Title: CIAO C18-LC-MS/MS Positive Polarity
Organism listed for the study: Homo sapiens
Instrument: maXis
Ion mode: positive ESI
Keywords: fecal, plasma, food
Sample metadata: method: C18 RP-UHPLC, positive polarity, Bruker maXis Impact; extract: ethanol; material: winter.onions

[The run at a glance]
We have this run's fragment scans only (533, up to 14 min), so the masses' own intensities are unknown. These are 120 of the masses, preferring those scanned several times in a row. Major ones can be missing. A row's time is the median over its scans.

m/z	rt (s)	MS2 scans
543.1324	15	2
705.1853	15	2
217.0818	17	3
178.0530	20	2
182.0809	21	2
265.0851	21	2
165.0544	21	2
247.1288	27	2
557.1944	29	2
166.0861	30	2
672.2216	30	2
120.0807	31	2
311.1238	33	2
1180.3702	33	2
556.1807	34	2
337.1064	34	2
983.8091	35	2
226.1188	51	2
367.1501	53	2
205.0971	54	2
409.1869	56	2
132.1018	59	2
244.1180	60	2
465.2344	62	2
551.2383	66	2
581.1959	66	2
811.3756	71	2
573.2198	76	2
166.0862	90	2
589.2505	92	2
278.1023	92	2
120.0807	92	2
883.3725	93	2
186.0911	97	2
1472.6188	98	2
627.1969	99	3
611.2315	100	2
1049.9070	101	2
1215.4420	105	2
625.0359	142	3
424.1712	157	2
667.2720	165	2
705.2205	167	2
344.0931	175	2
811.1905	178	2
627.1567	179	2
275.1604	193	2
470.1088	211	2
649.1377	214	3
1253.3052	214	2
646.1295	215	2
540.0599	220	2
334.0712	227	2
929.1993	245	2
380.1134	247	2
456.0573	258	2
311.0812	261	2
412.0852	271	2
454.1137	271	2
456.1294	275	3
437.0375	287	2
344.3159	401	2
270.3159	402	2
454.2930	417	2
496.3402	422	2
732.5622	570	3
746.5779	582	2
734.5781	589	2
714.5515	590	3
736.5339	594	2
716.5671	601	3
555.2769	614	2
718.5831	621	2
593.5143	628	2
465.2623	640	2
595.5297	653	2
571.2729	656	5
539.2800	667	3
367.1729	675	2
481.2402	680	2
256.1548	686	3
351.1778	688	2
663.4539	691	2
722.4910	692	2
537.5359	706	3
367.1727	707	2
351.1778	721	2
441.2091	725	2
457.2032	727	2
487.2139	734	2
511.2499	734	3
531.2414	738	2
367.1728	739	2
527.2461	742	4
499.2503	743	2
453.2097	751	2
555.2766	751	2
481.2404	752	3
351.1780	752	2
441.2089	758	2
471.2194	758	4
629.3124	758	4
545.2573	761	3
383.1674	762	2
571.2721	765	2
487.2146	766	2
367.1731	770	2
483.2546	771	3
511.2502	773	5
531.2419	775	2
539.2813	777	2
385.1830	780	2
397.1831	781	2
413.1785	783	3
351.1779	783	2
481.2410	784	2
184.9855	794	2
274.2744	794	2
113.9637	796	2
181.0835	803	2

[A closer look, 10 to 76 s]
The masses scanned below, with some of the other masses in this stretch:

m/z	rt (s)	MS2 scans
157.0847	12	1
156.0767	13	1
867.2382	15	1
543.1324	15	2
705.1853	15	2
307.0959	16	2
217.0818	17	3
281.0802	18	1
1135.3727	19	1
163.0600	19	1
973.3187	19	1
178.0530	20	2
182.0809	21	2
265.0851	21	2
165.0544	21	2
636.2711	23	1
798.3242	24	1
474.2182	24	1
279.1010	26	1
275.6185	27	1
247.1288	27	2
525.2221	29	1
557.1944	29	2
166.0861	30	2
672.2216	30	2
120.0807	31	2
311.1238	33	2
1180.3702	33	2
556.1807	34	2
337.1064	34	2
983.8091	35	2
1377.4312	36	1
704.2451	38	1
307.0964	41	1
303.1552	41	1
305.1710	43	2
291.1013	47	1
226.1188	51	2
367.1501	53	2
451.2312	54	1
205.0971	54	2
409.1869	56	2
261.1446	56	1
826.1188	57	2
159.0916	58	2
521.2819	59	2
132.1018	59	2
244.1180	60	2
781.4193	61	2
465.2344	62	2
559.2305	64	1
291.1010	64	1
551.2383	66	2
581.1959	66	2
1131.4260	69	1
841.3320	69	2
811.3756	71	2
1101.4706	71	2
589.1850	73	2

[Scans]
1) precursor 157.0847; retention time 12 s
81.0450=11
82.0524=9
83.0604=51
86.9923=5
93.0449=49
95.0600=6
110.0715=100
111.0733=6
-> Small ions: 110.0715 C5H8N3+, 95.0600 C5H7N2+, 83.0604 C4H7N2+, 81.0450 C4H5N2+.

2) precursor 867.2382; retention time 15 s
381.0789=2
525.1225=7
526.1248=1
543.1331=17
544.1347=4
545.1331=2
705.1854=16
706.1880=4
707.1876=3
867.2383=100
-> Precursor loses C6H10O5 to 705.1854, C12H20O10 to 543.1331.

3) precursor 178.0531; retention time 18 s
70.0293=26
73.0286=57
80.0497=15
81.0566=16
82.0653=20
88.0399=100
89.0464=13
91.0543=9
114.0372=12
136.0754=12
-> [M+H]+ of C6H11NO3S; best candidate, uncertain: S-(1-Propenyl)-cysteine sulfoxide, CC=C[S+]([O-])CC(N)C(=O)O. Confidence 0.51. Likely class: Carboxylic acids and derivatives.
Peak formulas, by exact mass: 114.0372 = C5H8NS+; 88.0399 = C3H6NO2+; 82.0653 = C5H8N+; 80.0497 = C5H6N+; 73.0286 = C3H5O2+; 70.0293 = C3H4NO+
Candidates for C6H11NO3S [M+H]+, with the chance of each: S-(1-Propenyl)-cysteine sulfoxide, CC=C[S+]([O-])CC(N)C(=O)O, p=0.51; none of these, p=0.49

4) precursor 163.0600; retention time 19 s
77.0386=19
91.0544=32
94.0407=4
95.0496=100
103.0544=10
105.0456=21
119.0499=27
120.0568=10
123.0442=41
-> Small ions: 95.0496 C6H7O+.

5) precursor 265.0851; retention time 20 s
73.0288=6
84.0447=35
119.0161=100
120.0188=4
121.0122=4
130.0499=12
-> [M+H]+ of C9H16N2O5S, probably Glutamyl-S-methylcysteine, CSCC(NC(=O)CCC(N)C(=O)O)C(=O)O. Confidence 0.71. Likely class: Carboxylic acids and derivatives.
Peak formulas, by exact mass: 130.0499 = C5H8NO3+ (*C(=O)CCC(N)C(=O)O); 121.0122 = C3H5O5+; 119.0161 = C4H7O2S+ (*C(CSC)C(=O)O); 84.0447 = C4H6NO+; 73.0288 = C3H5O2+
Candidates for C9H16N2O5S [M+H]+, with the chance of each: Glutamyl-S-methylcysteine, CSCC(NC(=O)CCC(N)C(=O)O)C(=O)O, p=0.71; none of these, p=0.29

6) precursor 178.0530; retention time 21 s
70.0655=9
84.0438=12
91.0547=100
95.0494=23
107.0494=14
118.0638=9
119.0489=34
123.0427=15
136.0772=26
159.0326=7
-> Ion formula C6H12NO3S+; adduct and structure open. This scan alone may not settle the call. Much of the strong signal is not assigned to this ion.

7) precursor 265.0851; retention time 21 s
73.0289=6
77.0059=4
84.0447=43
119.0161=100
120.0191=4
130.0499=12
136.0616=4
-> [M+H]+ of C9H16N2O5S, probably Glutamyl-S-methylcysteine, CSCC(NC(=O)CCC(N)C(=O)O)C(=O)O. Confidence 0.71.
Peak formulas, by exact mass: 130.0499 = C5H8NO3+ (*C(=O)CCC(N)C(=O)O); 119.0161 = C4H7O2S+ (*C(CSC)C(=O)O); 84.0447 = C4H6NO+; 77.0059 = C2H5OS+; 73.0289 = C3H5O2+
Candidates for C9H16N2O5S [M+H]+, with the chance of each: Glutamyl-S-methylcysteine, CSCC(NC(=O)CCC(N)C(=O)O)C(=O)O, p=0.71; none of these, p=0.29

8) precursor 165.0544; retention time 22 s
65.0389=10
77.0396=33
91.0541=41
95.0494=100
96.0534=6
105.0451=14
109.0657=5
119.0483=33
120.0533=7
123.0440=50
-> Ion formula C9H9O3+; adduct and structure open. This scan alone may not settle the call. Confidence 0.97.
Peak formulas, by exact mass: 119.0483 = C8H7O+; 109.0657 = C7H9O+; 95.0494 = C6H7O+; 91.0541 = C7H7+; 65.0389 = C5H5+

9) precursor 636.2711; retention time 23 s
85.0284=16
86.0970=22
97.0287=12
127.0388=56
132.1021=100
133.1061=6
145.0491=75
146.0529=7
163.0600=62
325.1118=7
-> Small ions: 163.0600 C6H11O5+, 132.1021 C6H14NO2+, 127.0388 C6H7O3+, 97.0287 C5H5O2+, 85.0284 C4H5O2+.

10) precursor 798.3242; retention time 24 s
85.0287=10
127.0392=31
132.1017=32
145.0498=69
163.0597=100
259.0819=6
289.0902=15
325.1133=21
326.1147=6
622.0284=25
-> Ion formula probably C30H56NO23+. Confidence 0.53.
Peak formulas, by exact mass: 325.1133 = C12H21O10+; 259.0819 = C11H15O7+; 163.0597 = C6H11O5+; 145.0498 = C6H9O4+; 132.1017 = C6H14NO2+; 127.0392 = C6H7O3+; 85.0287 = C4H5O2+

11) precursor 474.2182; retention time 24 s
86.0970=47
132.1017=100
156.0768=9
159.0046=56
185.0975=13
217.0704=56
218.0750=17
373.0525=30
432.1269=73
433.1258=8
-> Small ions: 156.0768 C6H10N3O2+, 132.1017 C6H14NO2+.

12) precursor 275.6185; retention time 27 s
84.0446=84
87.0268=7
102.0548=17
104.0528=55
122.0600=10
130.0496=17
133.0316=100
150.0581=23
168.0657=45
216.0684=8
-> Not annotated.

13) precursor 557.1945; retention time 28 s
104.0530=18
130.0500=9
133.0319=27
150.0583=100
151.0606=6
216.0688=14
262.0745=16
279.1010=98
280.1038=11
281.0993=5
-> [2M+H]+ of C10H18N2O5S, probably gamma-Glutamylmethionine, CSCCC(NC(=O)CCC(N)C(=O)O)C(=O)O. Another ion of the same compound would help confirm this. Confidence 0.71.
Peak formulas, by exact mass: 262.0745 = C10H16NO5S+ (*C(CCC(=O)NC(CCSC)C(=O)O)C(=O)O); 216.0688 = C9H14NO3S+; 150.0583 = C5H12NO2S+ (*NC(CCSC)C(=O)O); 133.0319 = C5H9O2S+ (*C(CCSC)C(=O)O); 130.0500 = C5H8NO3+ (*C(=O)CCC(N)C(=O)O); 104.0530 = C4H10NS+

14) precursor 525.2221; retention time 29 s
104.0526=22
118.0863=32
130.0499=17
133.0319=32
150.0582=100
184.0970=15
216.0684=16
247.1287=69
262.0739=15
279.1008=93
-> Small ions: 130.0499 C5H8NO3+, 118.0863 C5H12NO2+.

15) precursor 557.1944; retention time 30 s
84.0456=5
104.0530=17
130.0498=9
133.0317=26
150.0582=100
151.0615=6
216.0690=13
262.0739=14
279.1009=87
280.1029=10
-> [2M+H]+ of C10H18N2O5S; best candidate, uncertain: gamma-Glutamylmethionine, CSCCC(NC(=O)CCC(N)C(=O)O)C(=O)O. Confidence 0.65. Likely class: Carboxylic acids and derivatives. Another ion of the same compound would help confirm this.
Peak formulas, by exact mass: 262.0739 = C10H16NO5S+; 216.0690 = C9H14NO3S+; 150.0582 = C5H12NO2S+; 133.0317 = C5H9O2S+; 130.0498 = C5H8NO3+; 104.0530 = C4H10NS+

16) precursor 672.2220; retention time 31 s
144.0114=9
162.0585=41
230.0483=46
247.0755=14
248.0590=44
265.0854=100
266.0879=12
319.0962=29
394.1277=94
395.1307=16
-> Candidate ion formulas, none certain: C32H38N3O11S+ 0.16.

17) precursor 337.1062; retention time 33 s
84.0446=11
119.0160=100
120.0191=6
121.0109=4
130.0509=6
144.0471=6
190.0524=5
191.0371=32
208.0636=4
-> [M+H]+ of C12H20N2O7S; probably Glutamyl-S-(C4H7O2)-Cysteine, CC(CSCC(NC(=O)CCC(N)C(=O)O)C(=O)O)C(=O)O or a near isomer. Confidence 0.89.
Peak formulas, by exact mass: 208.0636 = C7H14NO4S+; 191.0371 = C7H11O4S+; 190.0524 = C7H12NO3S+; 144.0471 = C6H10NOS+; 121.0109 = C7H5S+; 119.0160 = C4H7O2S+; 84.0446 = C4H6NO+
Candidates for C12H20N2O7S [M+H]+, with the chance of each: Glutamyl-S-(C4H7O2)-Cysteine, CC(CSCC(NC(=O)CCC(N)C(=O)O)C(=O)O)C(=O)O, p=0.28; none of these, p=0.72

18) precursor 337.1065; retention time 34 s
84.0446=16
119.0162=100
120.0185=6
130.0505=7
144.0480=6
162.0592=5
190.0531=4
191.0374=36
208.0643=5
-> [M+H]+ of C12H20N2O7S; probably Glutamyl-S-(C4H7O2)-Cysteine, CC(CSCC(NC(=O)CCC(N)C(=O)O)C(=O)O)C(=O)O or a near isomer. Confidence 0.89.
Peak formulas, by exact mass: 208.0643 = C7H14NO4S+; 191.0374 = C7H11O4S+; 190.0531 = C7H12NO3S+; 162.0592 = C6H12NO2S+; 144.0480 = C6H10NOS+; 130.0505 = C5H8NO3+; 119.0162 = C4H7O2S+; 84.0446 = C4H6NO+
Candidates for C12H20N2O7S [M+H]+, with the chance of each: Glutamyl-S-(C4H7O2)-Cysteine, CC(CSCC(NC(=O)CCC(N)C(=O)O)C(=O)O)C(=O)O, p=0.28; none of these, p=0.72

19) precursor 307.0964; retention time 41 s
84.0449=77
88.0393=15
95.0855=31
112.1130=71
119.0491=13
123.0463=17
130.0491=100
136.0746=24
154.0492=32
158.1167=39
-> Small ions: 95.0855 C7H11+, 88.0393 C3H6NO2+, 84.0449 C4H6NO+.

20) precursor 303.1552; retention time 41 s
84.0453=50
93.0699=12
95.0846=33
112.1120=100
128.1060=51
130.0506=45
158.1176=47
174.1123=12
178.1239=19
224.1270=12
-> Ion formula probably C13H23N2O6+. Confidence 0.76. Likely class: Carboxylic acids and derivatives.
Peak formulas, by exact mass: 174.1123 = C8H16NO3+; 158.1176 = C8H16NO2+; 130.0506 = C5H8NO3+; 128.1060 = C7H14NO+; 112.1120 = C7H14N+; 95.0846 = C7H11+; 93.0699 = C7H9+; 84.0453 = C4H6NO+

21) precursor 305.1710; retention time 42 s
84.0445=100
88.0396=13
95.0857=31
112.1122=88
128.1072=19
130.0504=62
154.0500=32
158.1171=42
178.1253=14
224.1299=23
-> C13H25N2O6+; most likely C13H24N2O6 as [M+H]+. No structure assigned. Confidence 0.82.
Peak formulas, by exact mass: 158.1171 = C8H16NO2+; 154.0500 = C7H8NO3+; 130.0504 = C5H8NO3+; 128.1072 = C7H14NO+; 112.1122 = C7H14N+; 95.0857 = C7H11+; 88.0396 = C3H6NO2+; 84.0445 = C4H6NO+

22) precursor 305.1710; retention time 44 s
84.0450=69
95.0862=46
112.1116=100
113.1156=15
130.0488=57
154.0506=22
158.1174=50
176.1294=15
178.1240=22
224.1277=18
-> Precursor loses C5H7NO3 to 176.1294. Small ions: 158.1174 C8H16NO2+, 112.1116 C7H14N+.

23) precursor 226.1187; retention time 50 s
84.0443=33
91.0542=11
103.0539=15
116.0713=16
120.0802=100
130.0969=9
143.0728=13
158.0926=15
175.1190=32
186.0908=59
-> Ion formula probably C10H16N3O3+. This spectrum alone may not be enough to confirm it. Confidence 0.74.
Peak formulas, by exact mass: 158.0926 = C6H12N3O2+; 130.0969 = C5H12N3O+; 120.0802 = C8H10N+; 116.0713 = C5H10NO2+; 103.0539 = C8H7+; 91.0542 = C7H7+; 84.0443 = C4H6NO+

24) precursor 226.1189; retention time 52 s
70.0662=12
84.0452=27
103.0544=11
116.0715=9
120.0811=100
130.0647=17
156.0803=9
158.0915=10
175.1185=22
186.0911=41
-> Ion formula probably C10H16N3O3+. This spectrum alone may not be enough to confirm it. Confidence 0.73.
Peak formulas, by exact mass: 158.0915 = C6H12N3O2+; 130.0647 = C9H8N+; 120.0811 = C8H10N+; 116.0715 = C5H10NO2+; 103.0544 = C8H7+; 84.0452 = C4H6NO+

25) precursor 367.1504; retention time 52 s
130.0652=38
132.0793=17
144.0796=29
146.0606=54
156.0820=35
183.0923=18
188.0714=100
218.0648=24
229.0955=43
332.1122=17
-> [M+H]+ of C17H22N2O7; best candidate, uncertain: 1-beta-D-Glucopyranosyl-L-tryptophan, NC(Cc1cn(C2OC(CO)C(O)C(O)C2O)c2ccccc12)C(=O)O. Confidence 0.69. Likely class: Nucleoside and nucleotide analogues.
Peak formulas, by exact mass: 332.1122 = C17H18NO6+; 188.0714 = C11H10NO2+; 183.0923 = C12H11N2+; 146.0606 = C9H8NO+; 130.0652 = C9H8N+
Candidates for C17H22N2O7 [M+H]+, with the chance of each: 1-beta-D-Glucopyranosyl-L-tryptophan, NC(Cc1cn(C2OC(CO)C(O)C(O)C2O)c2ccccc12)C(=O)O, p=0.69; Tryptophan 2-C-mannoside, NC(Cc1c(C2OC(CO)C(O)C(O)C2O)[nH]c2ccccc12)C(=O)O, p=0.09; none of these, p=0.22

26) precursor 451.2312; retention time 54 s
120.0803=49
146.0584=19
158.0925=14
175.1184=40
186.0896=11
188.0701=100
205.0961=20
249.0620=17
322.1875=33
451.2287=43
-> Precursor loses C5H7NO3 to 322.1875. Small ions: 158.0925 C6H12N3O2+, 120.0803 C8H10N+.

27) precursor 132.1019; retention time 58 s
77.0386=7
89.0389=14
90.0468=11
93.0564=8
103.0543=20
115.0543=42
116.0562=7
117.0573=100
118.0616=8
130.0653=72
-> Ion formula C6H14NO2+; adduct and structure open. Much of the strong signal is not assigned to this ion.

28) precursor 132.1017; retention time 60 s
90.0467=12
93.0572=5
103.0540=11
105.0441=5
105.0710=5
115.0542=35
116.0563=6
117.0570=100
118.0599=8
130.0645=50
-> Ion formula C6H14NO2+; adduct and structure open. Much of the strong signal is not assigned to this ion.

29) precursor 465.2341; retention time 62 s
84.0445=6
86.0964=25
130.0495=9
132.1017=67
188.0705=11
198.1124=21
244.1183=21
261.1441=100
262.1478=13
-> Ion formula probably C22H33N4O7+. Confidence 0.53.
Peak formulas, by exact mass: 261.1441 = C11H21N2O5+; 244.1183 = C11H18NO5+; 198.1124 = C10H16NO3+; 188.0705 = C11H10NO2+; 132.1017 = C6H14NO2+; 130.0495 = C5H8NO3+; 86.0964 = C5H12N+; 84.0445 = C4H6NO+

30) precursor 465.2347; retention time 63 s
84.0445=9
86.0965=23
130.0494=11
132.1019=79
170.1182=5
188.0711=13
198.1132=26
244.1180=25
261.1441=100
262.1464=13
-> Ion formula probably C22H33N4O7+. Confidence 0.53.
Peak formulas, by exact mass: 261.1441 = C11H21N2O5+; 244.1180 = C11H18NO5+; 198.1132 = C10H16NO3+; 188.0711 = C11H10NO2+; 170.1182 = C9H16NO2+; 132.1019 = C6H14NO2+; 130.0494 = C5H8NO3+; 86.0965 = C5H12N+; 84.0445 = C4H6NO+

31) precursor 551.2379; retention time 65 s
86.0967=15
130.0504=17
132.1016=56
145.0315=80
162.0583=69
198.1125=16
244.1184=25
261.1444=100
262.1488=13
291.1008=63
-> Small ions: 132.1016 C6H14NO2+, 86.0967 C5H12N+.

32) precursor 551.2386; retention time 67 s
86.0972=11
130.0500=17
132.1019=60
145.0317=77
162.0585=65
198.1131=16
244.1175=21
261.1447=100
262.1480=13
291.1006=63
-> Small ions: 132.1019 C6H14NO2+, 130.0500 C5H8NO3+.

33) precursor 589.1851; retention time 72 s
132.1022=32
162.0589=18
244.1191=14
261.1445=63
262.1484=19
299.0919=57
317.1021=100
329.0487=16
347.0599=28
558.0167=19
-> Small ions: 132.1022 C6H14NO2+.

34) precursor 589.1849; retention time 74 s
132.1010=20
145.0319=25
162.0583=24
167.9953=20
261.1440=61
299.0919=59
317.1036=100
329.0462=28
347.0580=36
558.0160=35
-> Unassigned.

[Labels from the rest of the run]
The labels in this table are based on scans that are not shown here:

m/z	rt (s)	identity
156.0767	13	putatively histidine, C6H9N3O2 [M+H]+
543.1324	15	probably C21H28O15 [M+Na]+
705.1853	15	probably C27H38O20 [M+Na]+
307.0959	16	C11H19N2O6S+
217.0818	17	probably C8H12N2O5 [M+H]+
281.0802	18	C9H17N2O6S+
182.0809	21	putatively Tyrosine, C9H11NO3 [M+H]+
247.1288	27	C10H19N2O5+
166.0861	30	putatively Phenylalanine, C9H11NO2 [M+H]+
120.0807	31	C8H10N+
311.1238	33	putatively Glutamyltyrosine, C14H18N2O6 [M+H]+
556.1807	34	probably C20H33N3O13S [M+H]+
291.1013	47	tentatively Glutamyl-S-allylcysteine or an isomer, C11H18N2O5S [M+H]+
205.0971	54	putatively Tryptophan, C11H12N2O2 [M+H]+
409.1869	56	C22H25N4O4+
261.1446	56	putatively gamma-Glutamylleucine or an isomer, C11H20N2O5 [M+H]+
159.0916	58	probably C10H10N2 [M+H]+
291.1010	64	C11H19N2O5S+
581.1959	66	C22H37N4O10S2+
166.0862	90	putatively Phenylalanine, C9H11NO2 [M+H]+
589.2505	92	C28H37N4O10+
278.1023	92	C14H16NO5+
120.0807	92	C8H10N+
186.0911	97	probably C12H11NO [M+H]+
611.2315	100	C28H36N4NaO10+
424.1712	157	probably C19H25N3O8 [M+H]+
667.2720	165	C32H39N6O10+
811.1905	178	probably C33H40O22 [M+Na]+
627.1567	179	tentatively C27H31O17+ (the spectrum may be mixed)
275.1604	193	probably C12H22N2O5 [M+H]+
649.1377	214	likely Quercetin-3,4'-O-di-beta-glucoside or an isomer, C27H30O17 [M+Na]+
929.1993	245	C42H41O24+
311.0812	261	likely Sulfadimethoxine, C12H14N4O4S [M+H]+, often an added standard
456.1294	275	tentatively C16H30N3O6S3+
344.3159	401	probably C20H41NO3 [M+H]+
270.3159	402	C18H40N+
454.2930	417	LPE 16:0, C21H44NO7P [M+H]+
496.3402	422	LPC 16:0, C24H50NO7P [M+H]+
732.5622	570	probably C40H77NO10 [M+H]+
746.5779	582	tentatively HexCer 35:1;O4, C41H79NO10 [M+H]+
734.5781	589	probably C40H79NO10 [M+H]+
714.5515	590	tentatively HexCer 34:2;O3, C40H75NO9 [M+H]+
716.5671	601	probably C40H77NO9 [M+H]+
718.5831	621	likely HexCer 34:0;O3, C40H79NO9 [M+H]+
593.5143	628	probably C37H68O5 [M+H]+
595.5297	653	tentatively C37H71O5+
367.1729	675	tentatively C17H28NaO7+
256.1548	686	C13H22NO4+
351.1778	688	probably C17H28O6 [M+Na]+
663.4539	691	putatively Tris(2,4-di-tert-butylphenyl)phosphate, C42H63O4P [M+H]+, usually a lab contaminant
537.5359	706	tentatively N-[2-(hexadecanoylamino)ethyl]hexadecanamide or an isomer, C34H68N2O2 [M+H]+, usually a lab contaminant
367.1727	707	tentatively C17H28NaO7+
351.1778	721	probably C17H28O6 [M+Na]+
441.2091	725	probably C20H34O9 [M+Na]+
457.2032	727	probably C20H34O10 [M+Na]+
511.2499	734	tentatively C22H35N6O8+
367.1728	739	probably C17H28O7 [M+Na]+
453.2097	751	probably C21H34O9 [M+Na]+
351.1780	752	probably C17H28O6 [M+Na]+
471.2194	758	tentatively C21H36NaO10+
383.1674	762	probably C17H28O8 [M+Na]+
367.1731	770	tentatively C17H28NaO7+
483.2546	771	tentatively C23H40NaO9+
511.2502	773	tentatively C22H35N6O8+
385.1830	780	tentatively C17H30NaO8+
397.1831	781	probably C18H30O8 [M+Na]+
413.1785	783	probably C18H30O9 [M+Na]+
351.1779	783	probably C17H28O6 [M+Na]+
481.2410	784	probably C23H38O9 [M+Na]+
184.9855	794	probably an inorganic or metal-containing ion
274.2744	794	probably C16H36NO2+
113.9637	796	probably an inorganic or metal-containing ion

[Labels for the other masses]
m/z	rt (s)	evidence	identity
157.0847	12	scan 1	unassigned
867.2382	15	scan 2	unassigned
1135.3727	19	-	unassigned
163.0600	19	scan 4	unassigned
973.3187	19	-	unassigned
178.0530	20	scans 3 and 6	tentatively S-(1-Propenyl)-cysteine sulfoxide, C6H11NO3S [M+H]+
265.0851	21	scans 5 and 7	likely Glutamyl-S-methylcysteine, C9H16N2O5S [M+H]+
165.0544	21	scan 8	probably C9H9O3+
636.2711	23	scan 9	unassigned
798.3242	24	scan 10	tentatively C30H56NO23+
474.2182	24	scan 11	unassigned
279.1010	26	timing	probably [M+H]+ of the molecule that gives 557.1944 (likely gamma-Glutamylmethionine)
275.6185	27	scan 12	unassigned
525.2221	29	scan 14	unassigned
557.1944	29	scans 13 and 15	likely gamma-Glutamylmethionine, C10H18N2O5S [2M+H]+
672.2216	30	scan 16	unassigned
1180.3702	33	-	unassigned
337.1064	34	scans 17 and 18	likely Glutamyl-S-(C4H7O2)-Cysteine or an isomer, C12H20N2O7S [M+H]+
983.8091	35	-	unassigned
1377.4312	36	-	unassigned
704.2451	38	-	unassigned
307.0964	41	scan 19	unassigned
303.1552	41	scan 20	tentatively C13H23N2O6+
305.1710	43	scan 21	probably C13H24N2O6 [M+H]+
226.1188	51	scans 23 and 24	tentatively C10H16N3O3+
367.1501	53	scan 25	tentatively 1-beta-D-Glucopyranosyl-L-tryptophan, C17H22N2O7 [M+H]+
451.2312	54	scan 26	unassigned
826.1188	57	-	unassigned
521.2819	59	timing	probably [2M+H]+ of the molecule that gives 261.1446 (putatively gamma-Glutamylleucine or an isomer)
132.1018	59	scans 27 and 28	probably C6H14NO2+ (the spectrum may be mixed)
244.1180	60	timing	probably [M+H-NH3]+ of the molecule that gives 261.1446 (putatively gamma-Glutamylleucine or an isomer)
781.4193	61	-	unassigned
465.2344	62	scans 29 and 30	tentatively C22H33N4O7+
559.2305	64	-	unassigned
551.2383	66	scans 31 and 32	unassigned
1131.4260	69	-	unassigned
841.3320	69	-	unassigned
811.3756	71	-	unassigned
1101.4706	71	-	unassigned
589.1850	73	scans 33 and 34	unassigned
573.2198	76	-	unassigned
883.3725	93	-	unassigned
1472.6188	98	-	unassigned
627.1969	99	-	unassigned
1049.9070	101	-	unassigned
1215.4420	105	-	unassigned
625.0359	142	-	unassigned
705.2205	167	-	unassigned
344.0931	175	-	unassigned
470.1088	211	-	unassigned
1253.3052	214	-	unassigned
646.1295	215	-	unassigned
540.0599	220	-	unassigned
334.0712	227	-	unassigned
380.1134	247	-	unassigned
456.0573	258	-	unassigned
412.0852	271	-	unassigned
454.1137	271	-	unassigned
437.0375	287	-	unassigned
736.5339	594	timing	probably [M+Na]+ of the molecule that gives 714.5515 (tentatively HexCer 34:2;O3)
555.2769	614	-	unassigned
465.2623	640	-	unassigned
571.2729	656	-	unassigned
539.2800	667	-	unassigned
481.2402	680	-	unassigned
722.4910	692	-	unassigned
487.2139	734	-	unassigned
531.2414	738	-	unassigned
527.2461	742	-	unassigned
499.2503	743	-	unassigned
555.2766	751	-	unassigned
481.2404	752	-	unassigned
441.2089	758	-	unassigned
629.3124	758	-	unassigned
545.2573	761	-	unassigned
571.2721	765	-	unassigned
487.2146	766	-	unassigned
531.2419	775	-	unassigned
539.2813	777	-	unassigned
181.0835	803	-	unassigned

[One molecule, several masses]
- At 29 s, 2 masses probably come from one molecule, likely gamma-Glutamylmethionine (C10H18N2O5S): 557.1944 [2M+H]+ and 279.1010 [M+H]+.
- At 56 s, 3 masses probably come from one molecule, putatively gamma-Glutamylleucine or an isomer (C11H20N2O5): 261.1446 [M+H]+, 521.2819 [2M+H]+ and 244.1180 [M+H-NH3]+.
- At 590 s, 2 masses probably come from one molecule, tentatively HexCer 34:2;O3 (C40H75NO9): 714.5515 [M+H]+ and 736.5339 [M+Na]+.